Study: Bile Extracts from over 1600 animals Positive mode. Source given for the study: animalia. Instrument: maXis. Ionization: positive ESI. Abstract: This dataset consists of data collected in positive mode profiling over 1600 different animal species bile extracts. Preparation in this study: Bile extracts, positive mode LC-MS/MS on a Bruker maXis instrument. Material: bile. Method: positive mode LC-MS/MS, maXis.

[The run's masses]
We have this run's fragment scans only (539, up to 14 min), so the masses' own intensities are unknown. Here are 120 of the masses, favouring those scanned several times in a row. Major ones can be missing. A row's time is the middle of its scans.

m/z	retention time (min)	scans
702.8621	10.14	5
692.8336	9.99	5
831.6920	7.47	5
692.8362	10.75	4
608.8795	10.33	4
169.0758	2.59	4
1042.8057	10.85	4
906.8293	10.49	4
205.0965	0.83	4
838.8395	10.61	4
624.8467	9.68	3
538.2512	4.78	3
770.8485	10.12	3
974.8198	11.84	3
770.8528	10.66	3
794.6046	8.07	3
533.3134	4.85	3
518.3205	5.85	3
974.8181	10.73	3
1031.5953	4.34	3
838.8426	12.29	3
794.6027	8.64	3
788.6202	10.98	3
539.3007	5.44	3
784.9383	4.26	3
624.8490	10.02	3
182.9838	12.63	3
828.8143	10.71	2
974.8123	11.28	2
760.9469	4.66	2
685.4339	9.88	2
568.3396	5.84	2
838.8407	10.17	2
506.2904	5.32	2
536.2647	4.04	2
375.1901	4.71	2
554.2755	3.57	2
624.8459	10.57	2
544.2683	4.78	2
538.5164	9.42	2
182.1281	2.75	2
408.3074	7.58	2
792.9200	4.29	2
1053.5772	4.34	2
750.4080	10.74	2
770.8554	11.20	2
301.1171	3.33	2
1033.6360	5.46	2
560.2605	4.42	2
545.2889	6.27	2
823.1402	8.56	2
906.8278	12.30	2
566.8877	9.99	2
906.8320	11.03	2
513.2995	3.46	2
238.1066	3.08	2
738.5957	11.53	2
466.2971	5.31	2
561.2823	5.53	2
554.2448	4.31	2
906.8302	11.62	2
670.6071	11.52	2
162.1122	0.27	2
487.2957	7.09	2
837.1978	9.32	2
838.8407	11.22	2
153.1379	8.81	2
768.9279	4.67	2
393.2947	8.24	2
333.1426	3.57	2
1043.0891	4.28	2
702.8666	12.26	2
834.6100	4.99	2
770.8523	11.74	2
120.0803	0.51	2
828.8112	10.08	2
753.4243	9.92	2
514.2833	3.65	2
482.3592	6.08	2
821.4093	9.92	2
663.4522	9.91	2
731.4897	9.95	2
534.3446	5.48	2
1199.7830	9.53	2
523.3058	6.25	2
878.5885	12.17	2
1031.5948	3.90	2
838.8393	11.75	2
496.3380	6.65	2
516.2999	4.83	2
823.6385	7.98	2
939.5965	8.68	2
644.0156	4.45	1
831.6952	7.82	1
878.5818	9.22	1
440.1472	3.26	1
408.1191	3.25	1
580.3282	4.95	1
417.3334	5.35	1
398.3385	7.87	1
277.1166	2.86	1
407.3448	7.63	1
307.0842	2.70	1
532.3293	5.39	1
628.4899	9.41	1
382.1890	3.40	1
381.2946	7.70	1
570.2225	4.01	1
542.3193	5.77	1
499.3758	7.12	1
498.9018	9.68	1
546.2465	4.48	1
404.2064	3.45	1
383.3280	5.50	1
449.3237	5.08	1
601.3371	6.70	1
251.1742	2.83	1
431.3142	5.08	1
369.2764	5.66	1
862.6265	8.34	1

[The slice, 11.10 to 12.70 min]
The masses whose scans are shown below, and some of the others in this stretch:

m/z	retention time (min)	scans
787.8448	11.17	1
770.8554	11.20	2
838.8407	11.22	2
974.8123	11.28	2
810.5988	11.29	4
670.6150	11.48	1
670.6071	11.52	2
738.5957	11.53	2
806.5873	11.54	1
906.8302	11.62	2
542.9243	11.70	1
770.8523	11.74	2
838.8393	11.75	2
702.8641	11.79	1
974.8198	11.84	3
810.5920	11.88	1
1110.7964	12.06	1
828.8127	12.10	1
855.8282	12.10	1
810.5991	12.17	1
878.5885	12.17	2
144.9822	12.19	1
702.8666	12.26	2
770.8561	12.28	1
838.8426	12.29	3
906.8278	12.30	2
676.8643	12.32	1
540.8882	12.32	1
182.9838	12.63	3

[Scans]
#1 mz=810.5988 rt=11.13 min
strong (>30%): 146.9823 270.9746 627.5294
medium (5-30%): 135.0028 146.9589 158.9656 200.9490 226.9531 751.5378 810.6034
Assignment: Best ion formula, uncertain: C46H85NO8P+. Much of the strong signal is not assigned to this ion.

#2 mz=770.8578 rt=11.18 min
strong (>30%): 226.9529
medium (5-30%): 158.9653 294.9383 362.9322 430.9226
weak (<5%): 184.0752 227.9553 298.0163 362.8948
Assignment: Reads as salt cluster ion (C11H7O18F6Na10+).

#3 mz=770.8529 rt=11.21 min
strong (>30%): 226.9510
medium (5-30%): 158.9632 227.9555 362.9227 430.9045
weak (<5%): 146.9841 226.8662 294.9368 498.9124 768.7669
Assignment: Reads as salt cluster ion. This scan alone may not settle the call.

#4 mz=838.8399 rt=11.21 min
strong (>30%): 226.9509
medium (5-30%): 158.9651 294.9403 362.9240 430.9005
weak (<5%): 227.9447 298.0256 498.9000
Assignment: Reads as salt cluster ion.

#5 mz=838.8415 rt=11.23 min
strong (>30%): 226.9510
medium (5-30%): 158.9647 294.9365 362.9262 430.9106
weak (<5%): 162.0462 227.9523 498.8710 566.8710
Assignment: Reads as salt cluster ion.

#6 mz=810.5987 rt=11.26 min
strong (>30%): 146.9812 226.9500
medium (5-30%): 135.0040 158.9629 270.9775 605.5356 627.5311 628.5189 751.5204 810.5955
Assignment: Best ion formula, uncertain: C46H85NO8P+.

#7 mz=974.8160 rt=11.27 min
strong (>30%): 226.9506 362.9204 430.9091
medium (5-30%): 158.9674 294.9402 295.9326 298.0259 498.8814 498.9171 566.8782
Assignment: Best ion formula, uncertain: C63H108NO6+. This scan alone may not settle the call. Much of the strong signal is not assigned to this ion.

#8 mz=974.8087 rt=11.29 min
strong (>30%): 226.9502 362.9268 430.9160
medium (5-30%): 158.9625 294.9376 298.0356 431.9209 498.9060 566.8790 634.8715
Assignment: Best ion formula, uncertain: C63H108NO6+. This scan alone may not settle the call. Much of the strong signal is not assigned to this ion.

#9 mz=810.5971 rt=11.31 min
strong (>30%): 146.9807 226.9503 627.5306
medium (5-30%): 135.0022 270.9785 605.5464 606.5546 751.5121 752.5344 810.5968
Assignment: Best ion formula, uncertain: C46H85NO8P+. This scan alone may not settle the call.

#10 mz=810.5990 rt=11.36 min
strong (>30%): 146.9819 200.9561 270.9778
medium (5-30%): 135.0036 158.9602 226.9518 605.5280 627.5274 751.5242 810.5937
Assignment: Best ion formula, uncertain: C46H85NO8P+. Much of the strong signal is not assigned to this ion.

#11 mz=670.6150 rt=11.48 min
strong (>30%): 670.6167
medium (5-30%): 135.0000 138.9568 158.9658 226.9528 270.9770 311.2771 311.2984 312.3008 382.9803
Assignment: Reads as inorganic or metal-containing ion. This scan alone may not settle the call.

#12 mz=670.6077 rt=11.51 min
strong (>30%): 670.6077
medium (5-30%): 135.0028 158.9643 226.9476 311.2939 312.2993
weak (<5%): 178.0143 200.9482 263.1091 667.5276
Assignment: Reads as inorganic or metal-containing ion. This scan alone may not settle the call.

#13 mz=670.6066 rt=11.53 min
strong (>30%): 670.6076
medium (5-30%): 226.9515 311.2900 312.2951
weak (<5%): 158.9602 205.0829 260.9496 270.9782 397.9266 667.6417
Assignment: Reads as inorganic or metal-containing ion. This scan alone may not settle the call.

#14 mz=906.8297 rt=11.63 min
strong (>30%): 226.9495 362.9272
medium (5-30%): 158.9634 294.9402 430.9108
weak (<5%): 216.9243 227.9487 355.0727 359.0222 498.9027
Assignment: Reads as salt cluster ion. This scan alone may not settle the call.

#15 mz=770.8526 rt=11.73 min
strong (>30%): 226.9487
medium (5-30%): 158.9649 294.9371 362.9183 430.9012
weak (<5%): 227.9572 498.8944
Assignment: Reads as salt cluster ion.

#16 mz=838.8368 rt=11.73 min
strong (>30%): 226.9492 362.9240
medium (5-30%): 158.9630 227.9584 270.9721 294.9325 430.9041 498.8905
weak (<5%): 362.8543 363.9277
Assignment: Reads as salt cluster ion.

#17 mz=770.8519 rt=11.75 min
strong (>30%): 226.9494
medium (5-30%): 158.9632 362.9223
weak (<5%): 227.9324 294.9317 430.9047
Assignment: Reads as salt cluster ion. This scan alone may not settle the call.

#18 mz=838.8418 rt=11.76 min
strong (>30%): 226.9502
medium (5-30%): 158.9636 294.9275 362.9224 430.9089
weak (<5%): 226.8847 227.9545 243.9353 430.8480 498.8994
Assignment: Reads as salt cluster ion.

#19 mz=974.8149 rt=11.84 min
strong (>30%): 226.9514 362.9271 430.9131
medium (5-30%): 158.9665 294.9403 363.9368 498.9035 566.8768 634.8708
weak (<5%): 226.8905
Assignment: Best ion formula, uncertain: C63H108NO6+. This scan alone may not settle the call. Much of the strong signal is not assigned to this ion.

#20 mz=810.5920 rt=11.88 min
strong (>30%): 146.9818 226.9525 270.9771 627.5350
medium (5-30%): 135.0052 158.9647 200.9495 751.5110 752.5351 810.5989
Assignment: Best ion formula, uncertain: C44H86NNaO8P+. This scan alone may not settle the call.
Fragment ions:
  810.5989: precursor
  627.5350: C41H71O4+
  146.9818: C2H5NaO4P+
  135.0052: C5H4NaO3+

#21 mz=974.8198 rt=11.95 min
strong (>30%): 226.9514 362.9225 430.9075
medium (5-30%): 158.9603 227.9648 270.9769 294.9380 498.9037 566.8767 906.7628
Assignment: Reads as salt cluster ion.

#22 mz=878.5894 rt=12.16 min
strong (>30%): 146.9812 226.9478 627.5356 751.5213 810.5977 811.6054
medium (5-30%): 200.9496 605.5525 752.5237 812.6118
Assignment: Best ion formula, uncertain: C47H86NNaO10P+. This ion alone may not settle the call.
Fragment ions:
  811.6054: C46H86NO8P+•
  146.9812: C2H5NaO4P+

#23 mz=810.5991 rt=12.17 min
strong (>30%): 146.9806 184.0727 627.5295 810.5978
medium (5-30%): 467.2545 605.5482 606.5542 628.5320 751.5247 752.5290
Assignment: Ion formula C46H85NO8P+; adduct and structure open. Class: Glycerophospholipids. This scan alone may not settle the call.
Fragment ions:
  810.5978: precursor
  751.5247: C43H76O8P+ (loss of C3H9N)
  627.5295: C41H71O4+ (loss of C5H14NO4P)
  605.5482: C39H73O4+
  467.2545: C25H40O6P+
  184.0727: C5H15NO4P+

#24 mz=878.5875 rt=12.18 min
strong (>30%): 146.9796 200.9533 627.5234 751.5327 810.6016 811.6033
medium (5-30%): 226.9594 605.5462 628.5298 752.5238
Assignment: Best ion formula, uncertain: C47H86NNaO10P+. This ion alone may not settle the call.
Fragment ions:
  628.5298: C40H70NO4+
  226.9594: C4H4O9P+
  146.9796: C3HNO6+•

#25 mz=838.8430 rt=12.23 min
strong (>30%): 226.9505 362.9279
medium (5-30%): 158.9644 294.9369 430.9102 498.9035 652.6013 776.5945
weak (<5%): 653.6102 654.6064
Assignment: Reads as salt cluster ion.

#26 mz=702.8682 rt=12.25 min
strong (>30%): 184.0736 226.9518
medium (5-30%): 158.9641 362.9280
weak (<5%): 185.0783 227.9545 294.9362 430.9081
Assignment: Reads as salt cluster ion.

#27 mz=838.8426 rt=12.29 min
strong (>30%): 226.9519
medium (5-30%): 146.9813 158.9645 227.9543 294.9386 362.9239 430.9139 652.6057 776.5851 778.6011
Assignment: Reads as salt cluster ion.

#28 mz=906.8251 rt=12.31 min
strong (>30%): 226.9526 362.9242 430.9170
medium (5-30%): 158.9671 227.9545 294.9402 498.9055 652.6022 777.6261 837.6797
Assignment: Reads as salt cluster ion.

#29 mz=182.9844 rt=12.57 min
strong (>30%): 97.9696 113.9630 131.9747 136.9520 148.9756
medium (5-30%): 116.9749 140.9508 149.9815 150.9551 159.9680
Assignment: Reads as inorganic or metal-containing ion.

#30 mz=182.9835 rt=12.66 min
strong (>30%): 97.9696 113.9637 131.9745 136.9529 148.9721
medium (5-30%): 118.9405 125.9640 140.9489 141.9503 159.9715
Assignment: Reads as inorganic or metal-containing ion.

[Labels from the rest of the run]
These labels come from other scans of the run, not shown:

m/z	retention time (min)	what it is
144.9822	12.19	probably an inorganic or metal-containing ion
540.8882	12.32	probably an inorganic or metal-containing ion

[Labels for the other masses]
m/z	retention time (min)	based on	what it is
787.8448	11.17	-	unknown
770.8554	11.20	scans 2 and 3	probably a salt cluster ion
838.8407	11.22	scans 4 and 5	probably a salt cluster ion
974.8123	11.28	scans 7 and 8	tentatively C63H108NO6+ (the spectrum may be mixed)
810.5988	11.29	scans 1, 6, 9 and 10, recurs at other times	tentatively C46H85NO8P+ (the spectrum may be mixed) (perhaps background, or a peak's tail)
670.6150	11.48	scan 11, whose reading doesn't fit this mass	unknown
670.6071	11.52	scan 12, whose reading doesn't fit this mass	unknown
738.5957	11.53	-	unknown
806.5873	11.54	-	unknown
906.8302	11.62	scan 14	probably a salt cluster ion
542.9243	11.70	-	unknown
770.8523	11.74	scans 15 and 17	probably a salt cluster ion
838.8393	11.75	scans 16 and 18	probably a salt cluster ion
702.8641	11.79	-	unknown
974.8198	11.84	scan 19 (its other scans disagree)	tentatively C63H108NO6+ (the spectrum may be mixed)
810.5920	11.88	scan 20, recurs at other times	tentatively C44H86NNaO8P+ (perhaps background, or a peak's tail)
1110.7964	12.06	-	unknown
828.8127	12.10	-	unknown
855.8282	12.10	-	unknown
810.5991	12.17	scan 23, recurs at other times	probably C46H85NO8P+ (perhaps background, or a peak's tail)
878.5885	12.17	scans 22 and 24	tentatively C47H86NNaO10P+
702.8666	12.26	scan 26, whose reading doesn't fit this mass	unknown
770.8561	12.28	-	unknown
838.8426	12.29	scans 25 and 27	probably a salt cluster ion
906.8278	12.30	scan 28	probably a salt cluster ion
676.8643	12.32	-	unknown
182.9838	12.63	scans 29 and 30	probably an inorganic or metal-containing ion